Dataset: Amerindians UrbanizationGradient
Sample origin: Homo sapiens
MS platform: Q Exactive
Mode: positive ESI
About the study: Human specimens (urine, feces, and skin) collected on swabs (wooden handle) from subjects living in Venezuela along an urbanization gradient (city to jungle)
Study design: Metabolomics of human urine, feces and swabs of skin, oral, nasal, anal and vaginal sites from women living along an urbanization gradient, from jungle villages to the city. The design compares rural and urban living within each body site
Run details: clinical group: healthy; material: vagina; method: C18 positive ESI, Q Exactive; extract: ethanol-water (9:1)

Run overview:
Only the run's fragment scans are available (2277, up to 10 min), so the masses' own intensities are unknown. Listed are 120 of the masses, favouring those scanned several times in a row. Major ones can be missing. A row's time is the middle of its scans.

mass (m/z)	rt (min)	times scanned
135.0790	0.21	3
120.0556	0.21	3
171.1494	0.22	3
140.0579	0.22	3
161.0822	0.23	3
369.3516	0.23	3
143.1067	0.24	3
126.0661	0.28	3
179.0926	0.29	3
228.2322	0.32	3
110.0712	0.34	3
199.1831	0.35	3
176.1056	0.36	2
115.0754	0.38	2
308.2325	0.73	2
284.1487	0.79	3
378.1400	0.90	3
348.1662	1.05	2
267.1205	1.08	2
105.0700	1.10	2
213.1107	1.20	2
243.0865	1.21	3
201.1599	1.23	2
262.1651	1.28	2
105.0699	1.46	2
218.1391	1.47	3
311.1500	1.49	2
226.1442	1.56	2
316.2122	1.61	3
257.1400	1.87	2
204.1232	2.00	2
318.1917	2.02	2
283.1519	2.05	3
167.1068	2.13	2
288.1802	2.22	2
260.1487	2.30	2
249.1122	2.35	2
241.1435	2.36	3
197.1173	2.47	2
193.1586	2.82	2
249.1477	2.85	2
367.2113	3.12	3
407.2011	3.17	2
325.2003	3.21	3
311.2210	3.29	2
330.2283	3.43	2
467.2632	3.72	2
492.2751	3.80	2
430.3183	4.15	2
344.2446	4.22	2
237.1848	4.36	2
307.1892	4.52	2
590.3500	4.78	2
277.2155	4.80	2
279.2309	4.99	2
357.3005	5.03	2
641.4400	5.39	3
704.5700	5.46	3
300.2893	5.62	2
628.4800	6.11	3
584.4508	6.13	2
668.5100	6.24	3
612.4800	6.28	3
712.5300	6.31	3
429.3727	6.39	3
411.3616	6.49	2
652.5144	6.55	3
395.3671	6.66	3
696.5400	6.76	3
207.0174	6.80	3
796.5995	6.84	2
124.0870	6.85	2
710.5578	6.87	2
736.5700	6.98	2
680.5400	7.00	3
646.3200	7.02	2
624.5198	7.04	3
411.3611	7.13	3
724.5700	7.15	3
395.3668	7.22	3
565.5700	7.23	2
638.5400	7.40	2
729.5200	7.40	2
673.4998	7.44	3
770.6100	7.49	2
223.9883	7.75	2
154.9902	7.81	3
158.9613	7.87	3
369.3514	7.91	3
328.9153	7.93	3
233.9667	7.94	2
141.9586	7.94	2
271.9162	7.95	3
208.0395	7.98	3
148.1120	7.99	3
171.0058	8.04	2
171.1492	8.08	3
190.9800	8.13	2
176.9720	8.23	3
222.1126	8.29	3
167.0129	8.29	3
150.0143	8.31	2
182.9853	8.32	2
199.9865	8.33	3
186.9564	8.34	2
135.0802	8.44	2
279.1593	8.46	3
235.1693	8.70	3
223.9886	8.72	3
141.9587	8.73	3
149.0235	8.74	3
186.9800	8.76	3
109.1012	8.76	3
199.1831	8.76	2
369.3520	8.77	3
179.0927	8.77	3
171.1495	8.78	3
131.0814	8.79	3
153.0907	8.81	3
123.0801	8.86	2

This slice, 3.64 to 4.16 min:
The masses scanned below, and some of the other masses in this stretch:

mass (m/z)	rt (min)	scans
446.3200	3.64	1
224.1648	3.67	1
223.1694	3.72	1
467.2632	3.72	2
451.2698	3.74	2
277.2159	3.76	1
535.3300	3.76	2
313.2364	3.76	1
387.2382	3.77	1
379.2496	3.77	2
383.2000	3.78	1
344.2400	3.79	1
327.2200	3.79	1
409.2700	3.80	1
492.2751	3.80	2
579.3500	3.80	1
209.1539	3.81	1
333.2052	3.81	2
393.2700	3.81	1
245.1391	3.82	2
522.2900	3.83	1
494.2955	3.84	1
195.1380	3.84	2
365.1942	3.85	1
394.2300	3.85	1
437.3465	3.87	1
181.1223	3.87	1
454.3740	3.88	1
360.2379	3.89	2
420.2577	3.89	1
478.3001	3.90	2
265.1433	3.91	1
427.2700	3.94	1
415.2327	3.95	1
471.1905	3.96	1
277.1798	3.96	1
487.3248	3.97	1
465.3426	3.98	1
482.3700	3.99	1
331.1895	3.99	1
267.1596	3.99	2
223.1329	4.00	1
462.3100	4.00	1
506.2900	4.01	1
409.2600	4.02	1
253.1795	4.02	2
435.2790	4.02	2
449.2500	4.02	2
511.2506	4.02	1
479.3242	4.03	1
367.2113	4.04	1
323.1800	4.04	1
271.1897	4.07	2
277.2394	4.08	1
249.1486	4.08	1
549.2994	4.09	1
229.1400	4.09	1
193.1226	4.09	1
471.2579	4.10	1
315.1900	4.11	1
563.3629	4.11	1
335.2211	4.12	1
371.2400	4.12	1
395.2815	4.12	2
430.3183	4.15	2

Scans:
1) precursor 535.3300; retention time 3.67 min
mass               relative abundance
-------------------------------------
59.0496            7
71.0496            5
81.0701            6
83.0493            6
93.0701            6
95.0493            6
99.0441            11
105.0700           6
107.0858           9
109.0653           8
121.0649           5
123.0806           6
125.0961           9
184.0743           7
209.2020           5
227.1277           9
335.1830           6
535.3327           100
Small ions: 109.0653 C7H9O+, 107.0858 C8H11+, 105.0700 C8H9+, 95.0493 C6H7O+, 93.0701 C7H9+, 83.0493 C5H7O+, 81.0701 C6H9+, 71.0496 C4H7O+, 59.0496 C3H7O+. Formula: undetermined. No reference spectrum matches.

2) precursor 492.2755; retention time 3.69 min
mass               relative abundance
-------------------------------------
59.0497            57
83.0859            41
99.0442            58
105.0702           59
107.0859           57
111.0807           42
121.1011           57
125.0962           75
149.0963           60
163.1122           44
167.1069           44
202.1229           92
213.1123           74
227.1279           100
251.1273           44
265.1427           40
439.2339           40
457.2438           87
Small ions: 163.1122 C11H15O+, 111.0807 C7H11O+, 107.0859 C8H11+, 105.0702 C8H9+, 83.0859 C6H11+, 59.0497 C3H7O+. Formula: undetermined. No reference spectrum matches.

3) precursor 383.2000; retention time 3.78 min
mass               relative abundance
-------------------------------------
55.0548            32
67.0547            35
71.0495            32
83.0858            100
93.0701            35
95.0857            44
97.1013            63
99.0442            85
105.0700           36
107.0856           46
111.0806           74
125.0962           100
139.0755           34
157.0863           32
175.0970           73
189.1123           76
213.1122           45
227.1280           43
Small ions: 157.0863 C8H13O3+, 111.0806 C7H11O+, 107.0856 C8H11+, 105.0700 C8H9+, 97.1013 C7H13+, 95.0857 C7H11+, 93.0701 C7H9+, 83.0858 C6H11+, 71.0495 C4H7O+, 67.0547 C5H7+, 55.0548 C4H7+. Ranked ion formulas (unconfirmed): C19H31N2O4S+, score 0.31. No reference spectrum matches.

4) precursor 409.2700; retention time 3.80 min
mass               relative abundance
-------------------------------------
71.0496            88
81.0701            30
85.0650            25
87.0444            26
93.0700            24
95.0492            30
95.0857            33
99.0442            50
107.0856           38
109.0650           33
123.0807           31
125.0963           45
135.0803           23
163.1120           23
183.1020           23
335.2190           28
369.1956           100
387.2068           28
Small ions: 163.1120 C11H15O+, 109.0650 C7H9O+, 107.0856 C8H11+, 99.0442 C5H7O2+, 95.0857 C7H11+, 93.0700 C7H9+, 87.0444 C4H7O2+, 85.0650 C5H9O+, 81.0701 C6H9+, 71.0496 C4H7O+. Formula: undetermined. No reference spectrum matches.

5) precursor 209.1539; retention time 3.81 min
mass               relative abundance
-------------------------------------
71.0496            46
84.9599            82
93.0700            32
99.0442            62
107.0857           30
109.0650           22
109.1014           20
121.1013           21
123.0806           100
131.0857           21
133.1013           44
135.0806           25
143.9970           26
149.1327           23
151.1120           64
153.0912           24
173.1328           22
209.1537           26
Likely formula C13H20O2 ([M+H]+, ion C13H21O2+). Estimated probability 0.84.
Assigned peaks: 209.1537 = C13H21O2+ precursor; 173.1328 = C13H17+ (2 H2O lost); 153.0912 = C9H13O2+ (C4H8 lost); 151.1120 = C10H15O+ (C3H6O lost); 149.1327 = C11H17+ (C2H4O2 lost); 135.0806 = C9H11O+ (C4H10O lost); 131.0857 = C10H11+; 109.1014 = C8H13+; 109.0650 = C7H9O+; 107.0857 = C8H11+; 99.0442 = C5H7O2+; 93.0700 = C7H9+; 71.0496 = C4H7O+

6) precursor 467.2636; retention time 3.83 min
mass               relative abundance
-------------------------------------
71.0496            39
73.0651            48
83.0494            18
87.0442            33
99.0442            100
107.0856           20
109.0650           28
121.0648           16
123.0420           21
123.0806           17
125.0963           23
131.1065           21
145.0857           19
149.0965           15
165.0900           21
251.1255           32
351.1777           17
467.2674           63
Small ions: 149.0965 C10H13O+, 109.0650 C7H9O+, 107.0856 C8H11+, 87.0442 C4H7O2+, 83.0494 C5H7O+, 73.0651 C4H9O+, 71.0496 C4H7O+. Formula: undetermined. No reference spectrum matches.

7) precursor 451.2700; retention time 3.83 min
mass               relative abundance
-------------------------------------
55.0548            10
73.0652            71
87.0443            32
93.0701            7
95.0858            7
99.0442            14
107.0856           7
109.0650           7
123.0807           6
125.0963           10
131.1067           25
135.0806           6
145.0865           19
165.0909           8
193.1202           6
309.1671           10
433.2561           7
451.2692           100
Best ion formula, uncertain: C21H40NO9+. The selected precursor is its M+1 isotope peak. Estimated probability 0.51.

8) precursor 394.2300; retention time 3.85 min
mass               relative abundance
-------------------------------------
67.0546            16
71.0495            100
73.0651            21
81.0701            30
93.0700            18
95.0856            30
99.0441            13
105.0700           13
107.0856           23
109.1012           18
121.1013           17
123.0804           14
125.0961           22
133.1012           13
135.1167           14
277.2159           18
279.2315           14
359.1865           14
Small ions: 135.1167 C10H15+, 109.1012 C8H13+, 107.0856 C8H11+, 105.0700 C8H9+, 95.0856 C7H11+, 93.0700 C7H9+, 81.0701 C6H9+, 73.0651 C4H9O+, 71.0495 C4H7O+, 67.0546 C5H7+. Formula: undetermined. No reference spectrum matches.

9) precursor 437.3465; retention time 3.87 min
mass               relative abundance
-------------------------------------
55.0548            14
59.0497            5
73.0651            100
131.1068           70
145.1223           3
Best ion formula, uncertain: C23H49O7+. Estimated probability 0.65.
Assigned peaks: 131.1068 = C7H15O2+; 73.0651 = C4H9O+; 59.0497 = C3H7O+; 55.0548 = C4H7+

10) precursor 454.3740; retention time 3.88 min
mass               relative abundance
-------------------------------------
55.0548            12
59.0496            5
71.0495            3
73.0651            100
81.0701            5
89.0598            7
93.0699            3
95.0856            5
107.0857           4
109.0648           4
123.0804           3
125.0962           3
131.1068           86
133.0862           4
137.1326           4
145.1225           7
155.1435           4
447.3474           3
Small ions: 95.0856 C7H11+, 89.0598 C4H9O2+, 73.0651 C4H9O+, 59.0496 C3H7O+, 55.0548 C4H7+. Formula: undetermined. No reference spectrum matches.

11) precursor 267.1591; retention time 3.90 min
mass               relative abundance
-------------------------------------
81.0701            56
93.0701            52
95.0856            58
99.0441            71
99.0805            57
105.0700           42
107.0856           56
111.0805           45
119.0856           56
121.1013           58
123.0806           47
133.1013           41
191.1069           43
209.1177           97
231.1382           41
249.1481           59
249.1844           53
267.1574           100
Losses from the precursor: H2O to 249.1481, 2 H2O to 231.1382. Ranked ion formulas (unconfirmed): C15H23O4+, score 0.90. Under C15H23O4+: fragments: 249.1481 C15H21O3+, 231.1382 C15H19O2+, 209.1177 C12H17O3+, 191.1069 C12H15O2+, 119.0856 C9H11+, 111.0805 C7H11O+, 107.0856 C8H11+, 105.0700 C8H9+, 99.0805 C6H11O+, 99.0441 C5H7O2+, 95.0856 C7H11+, 93.0701 C7H9+, 81.0701 C6H9+. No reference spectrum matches.

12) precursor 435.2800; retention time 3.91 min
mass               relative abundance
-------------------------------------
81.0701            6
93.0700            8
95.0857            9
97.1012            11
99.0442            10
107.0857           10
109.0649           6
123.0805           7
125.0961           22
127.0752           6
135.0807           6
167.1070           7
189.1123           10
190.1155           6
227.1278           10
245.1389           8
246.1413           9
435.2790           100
Small ions: 135.0807 C9H11O+, 107.0857 C8H11+, 97.1012 C7H13+, 95.0857 C7H11+, 93.0700 C7H9+, 81.0701 C6H9+. Ranked ion formulas (unconfirmed): C19H39N4O7+, score 0.15. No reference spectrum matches.

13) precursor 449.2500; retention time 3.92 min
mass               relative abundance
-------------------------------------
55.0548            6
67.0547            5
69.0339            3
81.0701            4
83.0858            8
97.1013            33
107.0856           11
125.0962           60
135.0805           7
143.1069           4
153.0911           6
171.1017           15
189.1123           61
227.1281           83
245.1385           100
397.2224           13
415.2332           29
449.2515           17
Best ion formula, uncertain: C23H38NaO7+. This scan alone may not settle the call. Estimated probability 0.57.
Assigned peaks: 449.2515 = C23H38NaO7+ precursor; 397.2224 = C21H33O7+ (C2H5Na lost); 245.1385 = C12H21O5+; 227.1281 = C12H19O4+; 189.1123 = C9H17O4+; 171.1017 = C9H15O3+; 153.0911 = C9H13O2+; 143.1069 = C8H15O2+; 135.0805 = C9H11O+; 107.0856 = C8H11+; 97.1013 = C7H13+; 83.0858 = C6H11+; 67.0547 = C5H7+; 55.0548 = C4H7+

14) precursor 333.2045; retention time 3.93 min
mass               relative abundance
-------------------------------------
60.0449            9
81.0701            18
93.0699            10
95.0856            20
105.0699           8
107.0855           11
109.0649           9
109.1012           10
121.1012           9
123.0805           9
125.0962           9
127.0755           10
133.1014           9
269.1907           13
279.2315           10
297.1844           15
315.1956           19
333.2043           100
Best ion formula, uncertain: C20H29O4+. Estimated probability 0.59.
Assigned peaks: 333.2043 = C20H29O4+ precursor; 315.1956 = C20H27O3+ (H2O lost); 297.1844 = C20H25O2+ (2 H2O lost); 269.1907 = C19H25O+ (CH2O2 + H2O lost); 127.0755 = C7H11O2+; 109.1012 = C8H13+; 109.0649 = C7H9O+; 107.0855 = C8H11+; 105.0699 = C8H9+; 95.0856 = C7H11+; 93.0699 = C7H9+; 81.0701 = C6H9+

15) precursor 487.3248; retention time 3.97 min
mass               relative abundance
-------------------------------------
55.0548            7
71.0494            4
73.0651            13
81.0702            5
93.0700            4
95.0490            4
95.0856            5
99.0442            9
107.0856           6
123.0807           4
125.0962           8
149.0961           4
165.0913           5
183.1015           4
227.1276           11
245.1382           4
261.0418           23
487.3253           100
Small ions: 107.0856 C8H11+, 95.0856 C7H11+, 93.0700 C7H9+, 81.0702 C6H9+, 73.0651 C4H9O+, 71.0494 C4H7O+, 55.0548 C4H7+. Formula: undetermined. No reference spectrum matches.

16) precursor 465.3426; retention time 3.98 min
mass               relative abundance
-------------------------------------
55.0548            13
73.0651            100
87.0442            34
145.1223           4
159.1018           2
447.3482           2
Ranked ion formulas (unconfirmed): C24H49O8+, score 0.82; C25H45N4O4+, score 0.10. The first would be C24H48O8 as [M+H]+. Under C24H49O8+: assigned product ions: 145.1223 C8H17O2+, 87.0442 C4H7O2+, 73.0651 C4H9O+, 55.0548 C4H7+. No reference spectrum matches.

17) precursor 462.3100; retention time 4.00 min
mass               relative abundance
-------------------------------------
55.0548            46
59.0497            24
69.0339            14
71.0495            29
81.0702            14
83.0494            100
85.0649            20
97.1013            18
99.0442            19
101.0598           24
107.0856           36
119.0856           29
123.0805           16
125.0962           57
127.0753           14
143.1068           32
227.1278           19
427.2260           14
Small ions: 119.0856 C9H11+, 107.0856 C8H11+, 97.1013 C7H13+, 83.0494 C5H7O+, 81.0702 C6H9+, 71.0495 C4H7O+, 69.0339 C4H5O+, 59.0497 C3H7O+, 55.0548 C4H7+. Formula: undetermined. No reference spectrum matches.

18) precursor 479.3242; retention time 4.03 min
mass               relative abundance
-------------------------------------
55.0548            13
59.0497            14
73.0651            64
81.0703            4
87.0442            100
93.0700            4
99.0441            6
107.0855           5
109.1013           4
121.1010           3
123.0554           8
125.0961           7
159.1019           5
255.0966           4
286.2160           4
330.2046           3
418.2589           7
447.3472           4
Small ions: 159.1019 C8H15O3+, 107.0855 C8H11+, 87.0442 C4H7O2+, 73.0651 C4H9O+, 59.0497 C3H7O+, 55.0548 C4H7+. Formula: undetermined. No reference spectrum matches.

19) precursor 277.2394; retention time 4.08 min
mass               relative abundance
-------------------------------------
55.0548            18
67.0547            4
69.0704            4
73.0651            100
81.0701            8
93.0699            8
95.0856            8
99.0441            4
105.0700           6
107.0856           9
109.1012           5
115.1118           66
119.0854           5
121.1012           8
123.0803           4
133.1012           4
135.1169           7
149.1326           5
Small ions: 73.0651 C4H9O+, 55.0548 C4H7+. Formula: undetermined. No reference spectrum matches.

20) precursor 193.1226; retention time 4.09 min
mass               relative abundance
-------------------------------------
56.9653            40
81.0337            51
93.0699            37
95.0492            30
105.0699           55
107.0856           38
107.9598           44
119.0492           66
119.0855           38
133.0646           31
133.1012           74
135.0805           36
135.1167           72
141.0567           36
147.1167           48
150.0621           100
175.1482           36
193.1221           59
The ion is C12H17O2+. Estimated probability 1.00.
Assigned peaks: 193.1221 = C12H17O2+ precursor; 147.1167 = C11H15+ (CH2O2 lost); 135.1167 = C10H15+ (C2H2O2 lost); 135.0805 = C9H11O+ (C3H6O lost); 133.0646 = C9H9O+ (C3H8O lost); 119.0855 = C9H11+ (C3H6O2 lost); 119.0492 = C8H7O+ (C4H10O lost); 107.0856 = C8H11+ (C4H6O2 lost); 105.0699 = C8H9+ (C4H8O2 lost); 95.0492 = C6H7O+ (C6H10O lost); 93.0699 = C7H9+; 81.0337 = C5H5O+

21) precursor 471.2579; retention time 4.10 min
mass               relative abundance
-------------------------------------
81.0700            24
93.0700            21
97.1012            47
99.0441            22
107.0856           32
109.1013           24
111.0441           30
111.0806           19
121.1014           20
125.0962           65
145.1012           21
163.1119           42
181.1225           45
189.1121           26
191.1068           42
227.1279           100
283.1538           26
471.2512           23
Best ion formula, uncertain: C24H39O9+. Estimated probability 0.88.
Assigned peaks: 283.1538 = C15H23O5+; 227.1279 = C12H19O4+; 191.1068 = C12H15O2+; 189.1121 = C9H17O4+; 181.1225 = C11H17O2+; 163.1119 = C11H15O+; 145.1012 = C11H13+; 111.0806 = C7H11O+; 111.0441 = C6H7O2+; 109.1013 = C8H13+; 107.0856 = C8H11+; 99.0441 = C5H7O2+; 97.1012 = C7H13+; 93.0700 = C7H9+; 81.0700 = C6H9+

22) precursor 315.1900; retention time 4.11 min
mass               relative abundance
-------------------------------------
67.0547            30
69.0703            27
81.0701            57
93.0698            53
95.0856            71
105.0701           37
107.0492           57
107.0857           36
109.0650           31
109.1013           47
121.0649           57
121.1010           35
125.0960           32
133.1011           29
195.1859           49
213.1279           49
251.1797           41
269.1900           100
Small ions: 109.1013 C8H13+, 109.0650 C7H9O+, 107.0857 C8H11+, 105.0701 C8H9+, 95.0856 C7H11+, 93.0698 C7H9+, 81.0701 C6H9+, 69.0703 C5H9+, 67.0547 C5H7+. Formula: undetermined. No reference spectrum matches.

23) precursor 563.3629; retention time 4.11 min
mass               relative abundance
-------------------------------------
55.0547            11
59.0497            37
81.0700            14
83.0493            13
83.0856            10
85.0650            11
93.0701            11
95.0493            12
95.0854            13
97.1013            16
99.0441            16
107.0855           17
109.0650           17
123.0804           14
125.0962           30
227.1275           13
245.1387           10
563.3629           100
Small ions: 107.0855 C8H11+, 97.1013 C7H13+, 95.0854 C7H11+, 95.0493 C6H7O+, 93.0701 C7H9+, 85.0650 C5H9O+, 83.0856 C6H11+, 81.0700 C6H9+, 59.0497 C3H7O+, 55.0547 C4H7+. Formula: undetermined. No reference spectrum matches.

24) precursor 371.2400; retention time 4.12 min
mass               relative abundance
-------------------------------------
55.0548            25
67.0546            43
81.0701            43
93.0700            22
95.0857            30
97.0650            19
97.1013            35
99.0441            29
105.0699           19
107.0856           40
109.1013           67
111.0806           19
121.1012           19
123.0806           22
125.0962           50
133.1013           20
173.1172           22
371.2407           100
Likely formula C18H36O6 ([M+Na]+, ion C18H36NaO6+). This ion alone may not settle the call. Estimated probability 0.88.
Assigned peaks: 371.2407 = C18H36NaO6+ precursor; 173.1172 = C9H17O3+; 111.0806 = C7H11O+; 109.1013 = C8H13+; 107.0856 = C8H11+; 105.0699 = C8H9+; 99.0441 = C5H7O2+; 97.1013 = C7H13+; 97.0650 = C6H9O+; 95.0857 = C7H11+; 93.0700 = C7H9+; 81.0701 = C6H9+; 67.0546 = C5H7+; 55.0548 = C4H7+

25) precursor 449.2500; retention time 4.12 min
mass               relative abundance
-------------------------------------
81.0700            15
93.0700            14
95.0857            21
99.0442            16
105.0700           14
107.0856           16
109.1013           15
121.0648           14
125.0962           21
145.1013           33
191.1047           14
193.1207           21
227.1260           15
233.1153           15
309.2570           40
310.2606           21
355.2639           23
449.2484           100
Likely formula C23H38O7 ([M+Na]+, ion C23H38NaO7+). This scan alone may not settle the call. Estimated probability 0.71.
Assigned peaks: 449.2484 = C23H38NaO7+ precursor; 233.1153 = C12H18NaO3+; 227.1260 = C10H20NaO4+; 193.1207 = C10H18NaO2+; 191.1047 = C10H16NaO2+; 145.1013 = C11H13+; 121.0648 = C8H9O+; 109.1013 = C8H13+; 107.0856 = C8H11+; 105.0700 = C8H9+; 99.0442 = C5H7O2+; 95.0857 = C7H11+; 93.0700 = C7H9+; 81.0700 = C6H9+

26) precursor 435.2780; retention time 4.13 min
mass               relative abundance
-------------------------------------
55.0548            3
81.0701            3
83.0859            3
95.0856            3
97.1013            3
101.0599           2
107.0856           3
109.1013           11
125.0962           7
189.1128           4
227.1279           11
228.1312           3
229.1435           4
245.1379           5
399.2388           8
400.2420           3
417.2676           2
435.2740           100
Losses from the precursor: H2O to 417.2676. Small ions: 109.1013 C8H13+, 107.0856 C8H11+, 97.1013 C7H13+, 95.0856 C7H11+, 83.0859 C6H11+, 81.0701 C6H9+, 55.0548 C4H7+. Formula: undetermined. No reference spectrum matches.

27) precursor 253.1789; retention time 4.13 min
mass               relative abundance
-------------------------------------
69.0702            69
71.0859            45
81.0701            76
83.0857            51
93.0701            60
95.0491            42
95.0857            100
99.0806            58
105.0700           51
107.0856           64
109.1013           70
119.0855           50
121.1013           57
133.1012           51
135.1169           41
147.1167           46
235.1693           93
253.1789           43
Losses from the precursor: H2O to 235.1693. Small ions: 147.1167 C11H15+, 135.1169 C10H15+, 119.0855 C9H11+, 109.1013 C8H13+, 107.0856 C8H11+, 105.0700 C8H9+, 95.0857 C7H11+, 93.0701 C7H9+, 83.0857 C6H11+, 81.0701 C6H9+, 71.0859 C5H11+, 69.0702 C5H9+. Formula: undetermined. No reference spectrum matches.

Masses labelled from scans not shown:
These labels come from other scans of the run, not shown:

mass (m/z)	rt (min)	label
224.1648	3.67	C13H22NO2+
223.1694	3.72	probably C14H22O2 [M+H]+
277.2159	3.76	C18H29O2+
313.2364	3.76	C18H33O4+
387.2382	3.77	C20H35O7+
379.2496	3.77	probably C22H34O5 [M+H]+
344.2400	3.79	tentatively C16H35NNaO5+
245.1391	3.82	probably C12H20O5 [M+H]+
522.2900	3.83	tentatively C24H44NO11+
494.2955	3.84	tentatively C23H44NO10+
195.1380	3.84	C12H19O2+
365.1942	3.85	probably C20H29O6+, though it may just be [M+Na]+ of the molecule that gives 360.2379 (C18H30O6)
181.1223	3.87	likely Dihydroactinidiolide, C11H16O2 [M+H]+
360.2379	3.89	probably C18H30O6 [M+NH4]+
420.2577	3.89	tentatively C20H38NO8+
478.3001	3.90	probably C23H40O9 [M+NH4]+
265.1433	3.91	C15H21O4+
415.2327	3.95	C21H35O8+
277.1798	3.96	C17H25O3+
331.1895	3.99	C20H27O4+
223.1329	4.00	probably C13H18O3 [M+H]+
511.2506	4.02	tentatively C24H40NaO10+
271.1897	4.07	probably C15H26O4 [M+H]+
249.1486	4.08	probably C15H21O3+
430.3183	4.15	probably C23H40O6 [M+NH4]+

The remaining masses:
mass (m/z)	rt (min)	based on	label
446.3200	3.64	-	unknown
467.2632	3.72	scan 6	unknown
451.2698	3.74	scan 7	perhaps an isotope peak of C21H40NO9+
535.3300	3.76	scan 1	unknown
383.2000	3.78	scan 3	unknown
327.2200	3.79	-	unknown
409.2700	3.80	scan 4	unknown
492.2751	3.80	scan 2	unknown
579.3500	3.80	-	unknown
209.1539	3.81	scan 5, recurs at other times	probably C13H20O2 [M+H]+ (perhaps background, or a peak's tail)
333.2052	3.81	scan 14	tentatively C20H29O4+
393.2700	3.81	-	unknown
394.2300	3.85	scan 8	unknown
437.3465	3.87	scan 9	tentatively C23H49O7+
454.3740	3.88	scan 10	unknown
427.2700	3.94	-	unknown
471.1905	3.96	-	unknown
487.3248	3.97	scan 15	unknown
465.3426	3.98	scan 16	unknown
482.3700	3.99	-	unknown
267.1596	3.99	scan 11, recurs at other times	unknown (perhaps background, or a peak's tail)
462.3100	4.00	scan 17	unknown
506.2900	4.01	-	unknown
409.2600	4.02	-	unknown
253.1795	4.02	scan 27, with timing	probably [M+H-H2O]+ of the molecule that gives 271.1897 (C15H26O4)
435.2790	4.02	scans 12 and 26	unknown
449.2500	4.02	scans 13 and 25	probably C23H38O7 [M+Na]+
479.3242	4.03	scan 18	unknown
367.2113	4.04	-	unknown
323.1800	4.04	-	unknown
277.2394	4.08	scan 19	unknown
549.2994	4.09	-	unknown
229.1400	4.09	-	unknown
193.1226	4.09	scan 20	C12H17O2+
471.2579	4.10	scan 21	tentatively C24H39O9+
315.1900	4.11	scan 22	unknown
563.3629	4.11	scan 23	unknown
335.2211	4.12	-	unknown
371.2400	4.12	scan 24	probably C18H36O6 [M+Na]+
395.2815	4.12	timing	probably [M+H-H2O]+ of the molecule that gives 430.3183 (C23H40O6)

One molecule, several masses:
- At 4.07 min, 2 masses probably come from one molecule, C15H26O4: 271.1897 [M+H]+ and 253.1795 [M+H-H2O]+.
- At 4.15 min, 2 masses probably come from one molecule, C23H40O6: 430.3183 [M+NH4]+ and 395.2815 [M+H-H2O]+.